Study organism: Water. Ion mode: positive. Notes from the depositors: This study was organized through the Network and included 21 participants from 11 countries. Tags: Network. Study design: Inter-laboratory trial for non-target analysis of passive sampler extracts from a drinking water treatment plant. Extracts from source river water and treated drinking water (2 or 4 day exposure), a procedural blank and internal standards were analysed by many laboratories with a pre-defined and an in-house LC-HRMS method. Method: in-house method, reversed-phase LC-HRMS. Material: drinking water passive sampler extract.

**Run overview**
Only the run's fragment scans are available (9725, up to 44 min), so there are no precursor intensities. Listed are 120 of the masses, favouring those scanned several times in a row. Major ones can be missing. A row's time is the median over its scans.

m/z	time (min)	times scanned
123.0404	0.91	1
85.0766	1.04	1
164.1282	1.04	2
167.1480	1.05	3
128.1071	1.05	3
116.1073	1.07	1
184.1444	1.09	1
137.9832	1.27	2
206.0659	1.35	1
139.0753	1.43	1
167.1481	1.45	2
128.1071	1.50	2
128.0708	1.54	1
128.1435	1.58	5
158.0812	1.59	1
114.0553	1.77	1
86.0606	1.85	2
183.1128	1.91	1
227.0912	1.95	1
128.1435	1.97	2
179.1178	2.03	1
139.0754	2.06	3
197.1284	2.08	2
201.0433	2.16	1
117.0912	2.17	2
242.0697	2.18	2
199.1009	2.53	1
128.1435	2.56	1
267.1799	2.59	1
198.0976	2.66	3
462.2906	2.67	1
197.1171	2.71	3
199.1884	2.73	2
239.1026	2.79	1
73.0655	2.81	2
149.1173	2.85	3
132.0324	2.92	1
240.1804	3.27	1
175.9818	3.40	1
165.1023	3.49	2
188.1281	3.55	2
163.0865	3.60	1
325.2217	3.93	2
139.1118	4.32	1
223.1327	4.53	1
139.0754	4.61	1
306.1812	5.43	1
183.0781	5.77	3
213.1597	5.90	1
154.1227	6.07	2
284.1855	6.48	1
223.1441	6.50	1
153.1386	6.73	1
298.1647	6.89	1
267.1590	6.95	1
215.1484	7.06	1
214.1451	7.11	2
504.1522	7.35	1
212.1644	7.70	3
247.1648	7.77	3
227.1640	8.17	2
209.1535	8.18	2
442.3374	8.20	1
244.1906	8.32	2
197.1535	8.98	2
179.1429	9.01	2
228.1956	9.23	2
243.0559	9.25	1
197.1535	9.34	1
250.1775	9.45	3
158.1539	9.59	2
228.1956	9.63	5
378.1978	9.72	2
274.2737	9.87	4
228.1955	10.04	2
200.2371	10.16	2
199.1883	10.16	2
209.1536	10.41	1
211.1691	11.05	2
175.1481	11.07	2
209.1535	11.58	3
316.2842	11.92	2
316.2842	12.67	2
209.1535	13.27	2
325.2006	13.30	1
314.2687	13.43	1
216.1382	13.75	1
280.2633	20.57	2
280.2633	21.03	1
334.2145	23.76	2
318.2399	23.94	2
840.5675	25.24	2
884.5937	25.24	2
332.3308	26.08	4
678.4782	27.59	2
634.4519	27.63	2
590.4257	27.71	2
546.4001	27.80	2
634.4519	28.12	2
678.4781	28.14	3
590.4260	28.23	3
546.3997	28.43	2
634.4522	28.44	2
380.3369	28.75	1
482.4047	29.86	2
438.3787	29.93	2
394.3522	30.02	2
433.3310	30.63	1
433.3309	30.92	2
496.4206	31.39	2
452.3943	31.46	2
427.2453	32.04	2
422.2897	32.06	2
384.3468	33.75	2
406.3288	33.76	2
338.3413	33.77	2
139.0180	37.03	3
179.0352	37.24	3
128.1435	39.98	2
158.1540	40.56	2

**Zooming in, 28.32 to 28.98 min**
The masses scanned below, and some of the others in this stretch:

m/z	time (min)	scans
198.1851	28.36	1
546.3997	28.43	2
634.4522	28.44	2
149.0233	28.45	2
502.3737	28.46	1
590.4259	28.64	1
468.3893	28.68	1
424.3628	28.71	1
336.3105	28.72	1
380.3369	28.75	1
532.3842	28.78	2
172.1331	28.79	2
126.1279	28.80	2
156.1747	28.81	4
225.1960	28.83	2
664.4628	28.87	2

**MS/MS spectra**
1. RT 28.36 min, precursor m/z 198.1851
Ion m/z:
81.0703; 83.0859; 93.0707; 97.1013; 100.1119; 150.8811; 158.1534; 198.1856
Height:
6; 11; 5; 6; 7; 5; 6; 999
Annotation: Likely formula C12H23NO ([M+H]+, ion C12H24NO+).
Annotated peaks: 81.0703 C6H9+; 83.0859 C6H11+; 93.0707 C7H9+; 97.1013 C7H13+; 100.1119 C6H14N+ (loss of C6H10O); 158.1534 C9H20NO+ (loss of C3H4); 198.1856 C12H24NO+ (precursor)

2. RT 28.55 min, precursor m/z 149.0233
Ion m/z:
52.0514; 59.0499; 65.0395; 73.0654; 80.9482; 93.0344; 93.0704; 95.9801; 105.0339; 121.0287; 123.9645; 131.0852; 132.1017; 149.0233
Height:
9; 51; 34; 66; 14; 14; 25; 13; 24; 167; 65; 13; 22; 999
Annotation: Composition C8H5O3+; not identified further.

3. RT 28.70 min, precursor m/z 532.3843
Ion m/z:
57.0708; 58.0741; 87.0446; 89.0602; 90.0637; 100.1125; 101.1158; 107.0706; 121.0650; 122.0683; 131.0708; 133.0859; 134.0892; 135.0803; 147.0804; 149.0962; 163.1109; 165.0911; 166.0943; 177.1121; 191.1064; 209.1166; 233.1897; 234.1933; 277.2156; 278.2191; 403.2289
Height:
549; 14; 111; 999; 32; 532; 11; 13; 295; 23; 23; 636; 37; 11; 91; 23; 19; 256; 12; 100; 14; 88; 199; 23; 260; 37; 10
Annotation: Composition C28H54NO8+; not identified further. Likely class: Benzene and substituted derivatives.
Annotated peaks: 57.0708 C4H9+; 87.0446 C4H7O2+; 121.0650 C8H9O+; 147.0804 C10H11O+; 165.0911 C10H13O2+; 209.1166 C12H17O3+; 233.1897 C16H25O+; 277.2156 C18H29O2+

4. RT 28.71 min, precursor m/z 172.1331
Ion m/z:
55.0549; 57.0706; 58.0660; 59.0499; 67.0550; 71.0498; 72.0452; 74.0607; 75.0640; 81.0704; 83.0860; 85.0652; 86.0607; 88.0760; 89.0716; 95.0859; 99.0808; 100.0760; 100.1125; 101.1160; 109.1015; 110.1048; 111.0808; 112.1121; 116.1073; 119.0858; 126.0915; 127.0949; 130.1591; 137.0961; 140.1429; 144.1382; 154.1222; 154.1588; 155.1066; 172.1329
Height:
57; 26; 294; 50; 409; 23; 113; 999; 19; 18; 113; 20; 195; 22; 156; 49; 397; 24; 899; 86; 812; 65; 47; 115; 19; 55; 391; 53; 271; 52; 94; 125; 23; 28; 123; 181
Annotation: Composition C9H18NO2+; not identified further. May be an in-source fragment.
Annotated peaks: 55.0549 C4H7+; 59.0499 C3H7O+; 67.0550 C5H7+; 83.0860 C6H11+ (loss of C3H7NO2); 95.0859 C7H11+ (loss of C2H7NO2); 99.0808 C6H11O+ (loss of C3H7NO); 109.1015 C8H13+ (loss of CH5NO2); 111.0808 C7H11O+ (loss of C2H7NO); 119.0858 C9H11+ (loss of 2 H2O + NH3); 137.0961 C9H13O+ (loss of H2O + NH3); 155.1066 C9H15O2+ (loss of NH3); 172.1329 C9H18NO2+ (precursor)

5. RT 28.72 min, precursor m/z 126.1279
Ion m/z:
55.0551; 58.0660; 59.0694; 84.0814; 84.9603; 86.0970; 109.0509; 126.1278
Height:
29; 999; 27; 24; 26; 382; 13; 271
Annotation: Composition C8H16N+; not identified further. May be an in-source fragment.
Annotated peaks: 58.0660 C3H8N+ (loss of C5H8); 86.0970 C5H12N+ (loss of C3H4); 126.1278 C8H16N+ (precursor)

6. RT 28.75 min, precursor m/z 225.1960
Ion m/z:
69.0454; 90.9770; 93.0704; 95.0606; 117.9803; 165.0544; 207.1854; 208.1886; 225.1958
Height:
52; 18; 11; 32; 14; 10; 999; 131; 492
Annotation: Likely formula C13H24N2O ([M+H]+, ion C13H25N2O+).
Annotated peaks: 69.0454 C3H5N2+; 207.1854 C13H23N2+ (loss of H2O); 225.1958 C13H25N2O+ (precursor)
Possible structures for C13H24N2O [M+H]+ (probability): 1-(1H-imidazol-2-yl)decan-1-ol, CCCCCCCCCC(O)c1ncc[nH]1 (0.36); 1-(1H-imidazol-2-yl)decan-2-ol, CCCCCCCCC(O)Cc1ncc[nH]1 (0.12); CCCCCCCCCC(O)c1cnc[nH]1 (in silico) (0.04); none of these (0.48)

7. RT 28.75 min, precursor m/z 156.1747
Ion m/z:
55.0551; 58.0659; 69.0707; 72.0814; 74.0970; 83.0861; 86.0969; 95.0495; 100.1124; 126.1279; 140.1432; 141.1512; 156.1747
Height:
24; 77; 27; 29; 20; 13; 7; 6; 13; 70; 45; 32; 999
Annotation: Composition C10H22N+; not identified further.
Annotated peaks: 55.0551 C4H7+; 58.0659 C3H8N+ (loss of C7H14); 69.0707 C5H9+ (loss of C5H13N); 72.0814 C4H10N+ (loss of C6H12); 74.0970 C4H12N+ (loss of C6H10); 83.0861 C6H11+ (loss of C4H11N); 86.0969 C5H12N+ (loss of C5H10); 100.1124 C6H14N+ (loss of C4H8); 126.1279 C8H16N+ (loss of C2H6); 140.1432 C9H18N+ (loss of CH4); 156.1747 C10H22N+ (precursor)
Possible structures for C10H22N [M]+ (probability): 1,1,4,4-tetramethylazepan-1-ium, CC1(C)CCC[N+](C)(C)CC1 (0.10); 1,1,2,2,3,3-hexamethylpyrrolidin-1-ium, CC1(C)CC[N+](C)(C)C1(C)C (0.04); none of these (0.86)

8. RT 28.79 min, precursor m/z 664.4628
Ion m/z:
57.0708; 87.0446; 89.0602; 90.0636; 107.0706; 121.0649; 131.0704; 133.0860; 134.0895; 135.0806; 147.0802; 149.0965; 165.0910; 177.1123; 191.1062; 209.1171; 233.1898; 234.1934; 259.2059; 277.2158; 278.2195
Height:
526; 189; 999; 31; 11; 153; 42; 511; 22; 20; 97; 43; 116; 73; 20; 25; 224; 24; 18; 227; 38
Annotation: Likely formula C34H62O11 ([M+NH4]+, ion C34H66NO11+).
Annotated peaks: 57.0708 C4H9+; 87.0446 C4H7O2+; 89.0602 C4H9O2+; 121.0649 C8H9O+; 131.0704 C6H11O3+; 133.0860 C6H13O3+; 147.0802 C10H11O+; 149.0965 C10H13O+; 165.0910 C10H13O2+; 177.1123 C8H17O4+; 233.1898 C16H25O+; 277.2158 C18H29O2+
Possible structures for C34H62O11 [M+NH4]+ (probability): Oxtoxynol-10, CC(C)(C)CC(C)(C)c1ccc(OCCOCCOCCOCCOCCOCCOCCOCCOCCOCCO)cc1 (0.48); CCCCCCCCc1ccc(OCCOCCOCCOCCOCCOCCOCCOCCOCCOCCO)cc1 (0.10); none of these (0.42)

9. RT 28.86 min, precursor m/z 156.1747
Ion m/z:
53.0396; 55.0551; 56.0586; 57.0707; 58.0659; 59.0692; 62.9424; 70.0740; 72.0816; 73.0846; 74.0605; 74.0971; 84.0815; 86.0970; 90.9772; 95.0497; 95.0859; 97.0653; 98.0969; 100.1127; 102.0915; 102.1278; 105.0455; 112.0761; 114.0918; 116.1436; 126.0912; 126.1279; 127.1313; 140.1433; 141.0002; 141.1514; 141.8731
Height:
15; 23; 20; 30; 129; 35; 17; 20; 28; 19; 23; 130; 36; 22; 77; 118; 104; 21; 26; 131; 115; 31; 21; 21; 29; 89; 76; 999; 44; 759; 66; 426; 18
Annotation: Composition C10H22N+; not identified further.
Annotated peaks: 58.0659 C3H8N+ (loss of C7H14); 74.0971 C4H12N+ (loss of C6H10); 100.1127 C6H14N+ (loss of C4H8); 116.1436 C7H18N+ (loss of C3H4); 126.1279 C8H16N+ (loss of C2H6); 140.1433 C9H18N+ (loss of CH4)

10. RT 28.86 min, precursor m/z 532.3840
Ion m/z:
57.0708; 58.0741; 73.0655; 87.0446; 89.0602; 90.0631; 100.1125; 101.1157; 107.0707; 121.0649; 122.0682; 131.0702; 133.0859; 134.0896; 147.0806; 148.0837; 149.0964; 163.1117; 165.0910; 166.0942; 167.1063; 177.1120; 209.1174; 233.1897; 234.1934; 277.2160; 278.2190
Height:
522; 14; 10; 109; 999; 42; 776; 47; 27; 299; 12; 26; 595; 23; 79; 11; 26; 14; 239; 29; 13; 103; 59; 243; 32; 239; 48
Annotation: Composition C28H54NO8+; not identified further. Likely class: Benzene and substituted derivatives.
Annotated peaks: 57.0708 C4H9+; 87.0446 C4H7O2+; 121.0649 C8H9O+; 147.0806 C10H11O+; 165.0910 C10H13O2+; 209.1174 C12H17O3+; 233.1897 C16H25O+; 277.2160 C18H29O2+

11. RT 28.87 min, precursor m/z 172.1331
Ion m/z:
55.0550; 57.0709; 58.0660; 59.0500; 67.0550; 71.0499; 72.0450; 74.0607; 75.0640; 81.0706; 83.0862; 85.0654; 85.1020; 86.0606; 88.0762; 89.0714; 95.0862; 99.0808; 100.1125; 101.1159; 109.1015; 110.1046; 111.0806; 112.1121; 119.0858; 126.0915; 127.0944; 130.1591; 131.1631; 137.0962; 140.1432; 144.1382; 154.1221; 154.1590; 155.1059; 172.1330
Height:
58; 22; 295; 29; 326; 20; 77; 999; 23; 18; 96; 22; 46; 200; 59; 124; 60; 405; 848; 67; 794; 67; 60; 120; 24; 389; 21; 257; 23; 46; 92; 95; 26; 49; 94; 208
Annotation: Composition C9H18NO2+; not identified further.
Annotated peaks: 55.0550 C4H7+; 67.0550 C5H7+; 83.0862 C6H11+ (loss of C3H7NO2); 85.1020 C6H13+ (loss of C3H5NO2); 95.0862 C7H11+ (loss of C2H7NO2); 99.0808 C6H11O+ (loss of C3H7NO); 109.1015 C8H13+ (loss of CH5NO2); 111.0806 C7H11O+ (loss of C2H7NO); 137.0962 C9H13O+ (loss of H2O + NH3); 155.1059 C9H15O2+ (loss of NH3); 172.1330 C9H18NO2+ (precursor)

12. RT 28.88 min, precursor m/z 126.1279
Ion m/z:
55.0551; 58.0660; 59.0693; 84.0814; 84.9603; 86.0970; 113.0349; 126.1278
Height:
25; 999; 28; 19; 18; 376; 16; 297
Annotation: Composition C8H16N+; not identified further. May be an in-source fragment.
Annotated peaks: 58.0660 C3H8N+ (loss of C5H8); 86.0970 C5H12N+ (loss of C3H4); 126.1278 C8H16N+ (precursor)

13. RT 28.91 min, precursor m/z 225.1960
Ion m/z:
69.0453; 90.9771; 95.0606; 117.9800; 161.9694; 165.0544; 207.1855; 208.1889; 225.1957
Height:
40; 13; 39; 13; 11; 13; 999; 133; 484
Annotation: Likely formula C13H24N2O ([M+H]+, ion C13H25N2O+).
Annotated peaks: 69.0453 C3H5N2+; 207.1855 C13H23N2+ (loss of H2O); 225.1957 C13H25N2O+ (precursor)
Possible structures for C13H24N2O [M+H]+ (probability): 1-(1H-imidazol-2-yl)decan-1-ol, CCCCCCCCCC(O)c1ncc[nH]1 (0.36); 1-(1H-imidazol-2-yl)decan-2-ol, CCCCCCCCC(O)Cc1ncc[nH]1 (0.12); CCCCCCCCCC(O)c1cnc[nH]1 (in silico) (0.04); none of these (0.48)

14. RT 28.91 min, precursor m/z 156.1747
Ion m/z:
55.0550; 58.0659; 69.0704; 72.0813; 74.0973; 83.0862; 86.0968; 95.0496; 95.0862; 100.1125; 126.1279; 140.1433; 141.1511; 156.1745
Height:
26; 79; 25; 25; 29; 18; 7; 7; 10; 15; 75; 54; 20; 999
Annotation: Composition C10H22N+; not identified further.
Annotated peaks: 55.0550 C4H7+; 58.0659 C3H8N+ (loss of C7H14); 69.0704 C5H9+ (loss of C5H13N); 72.0813 C4H10N+ (loss of C6H12); 74.0973 C4H12N+ (loss of C6H10); 83.0862 C6H11+ (loss of C4H11N); 86.0968 C5H12N+ (loss of C5H10); 100.1125 C6H14N+ (loss of C4H8); 126.1279 C8H16N+ (loss of C2H6); 140.1433 C9H18N+ (loss of CH4); 156.1745 C10H22N+ (precursor)
Possible structures for C10H22N [M]+ (probability): 1,1,4,4-tetramethylazepan-1-ium, CC1(C)CCC[N+](C)(C)CC1 (0.10); 1,1,2,2,3,3-hexamethylpyrrolidin-1-ium, CC1(C)CC[N+](C)(C)C1(C)C (0.04); none of these (0.86)

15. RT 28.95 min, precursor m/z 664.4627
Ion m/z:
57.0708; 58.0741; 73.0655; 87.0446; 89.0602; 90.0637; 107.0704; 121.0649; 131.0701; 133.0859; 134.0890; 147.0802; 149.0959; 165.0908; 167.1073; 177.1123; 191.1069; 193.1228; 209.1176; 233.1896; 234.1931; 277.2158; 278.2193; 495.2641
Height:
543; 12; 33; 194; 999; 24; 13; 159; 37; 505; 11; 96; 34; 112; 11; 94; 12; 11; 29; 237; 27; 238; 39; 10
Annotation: Likely formula C34H62O11 ([M+NH4]+, ion C34H66NO11+).
Annotated peaks: 57.0708 C4H9+; 87.0446 C4H7O2+; 89.0602 C4H9O2+; 121.0649 C8H9O+; 133.0859 C6H13O3+; 147.0802 C10H11O+; 165.0908 C10H13O2+; 177.1123 C8H17O4+; 233.1896 C16H25O+; 277.2158 C18H29O2+
Possible structures for C34H62O11 [M+NH4]+ (probability): Oxtoxynol-10, CC(C)(C)CC(C)(C)c1ccc(OCCOCCOCCOCCOCCOCCOCCOCCOCCOCCO)cc1 (0.48); CCCCCCCCc1ccc(OCCOCCOCCOCCOCCOCCOCCOCCOCCOCCO)cc1 (0.10); none of these (0.42)

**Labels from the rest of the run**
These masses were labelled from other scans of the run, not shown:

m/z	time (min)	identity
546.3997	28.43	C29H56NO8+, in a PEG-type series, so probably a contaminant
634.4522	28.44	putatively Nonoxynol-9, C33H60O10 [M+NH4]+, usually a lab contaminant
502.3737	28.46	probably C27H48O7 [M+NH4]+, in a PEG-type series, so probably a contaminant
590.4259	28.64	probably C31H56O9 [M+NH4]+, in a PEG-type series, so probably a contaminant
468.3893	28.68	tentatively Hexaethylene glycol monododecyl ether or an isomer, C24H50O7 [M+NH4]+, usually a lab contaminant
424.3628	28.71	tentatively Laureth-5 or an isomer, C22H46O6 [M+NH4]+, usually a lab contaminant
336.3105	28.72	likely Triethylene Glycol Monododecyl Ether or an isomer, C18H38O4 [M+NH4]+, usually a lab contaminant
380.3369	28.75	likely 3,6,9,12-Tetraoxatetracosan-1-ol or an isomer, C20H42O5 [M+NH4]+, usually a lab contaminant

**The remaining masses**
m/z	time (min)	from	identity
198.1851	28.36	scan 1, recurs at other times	probably C12H23NO [M+H]+ (perhaps background, or a peak's tail)
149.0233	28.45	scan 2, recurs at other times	probably C8H5O3+ (perhaps background, or a peak's tail)
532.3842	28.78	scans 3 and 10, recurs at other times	C28H54NO8+ (perhaps background, or a peak's tail)
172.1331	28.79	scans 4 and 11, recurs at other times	C9H18NO2+ (perhaps background, or a peak's tail)
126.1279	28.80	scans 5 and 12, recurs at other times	probably C8H16N+ (perhaps background, or a peak's tail)
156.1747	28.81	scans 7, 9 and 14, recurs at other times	C10H22N+ (perhaps background, or a peak's tail)
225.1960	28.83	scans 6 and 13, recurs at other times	probably C13H24N2O [M+H]+ (perhaps background, or a peak's tail)
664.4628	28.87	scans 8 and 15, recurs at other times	probably C34H62O11 [M+NH4]+ (perhaps background, or a peak's tail)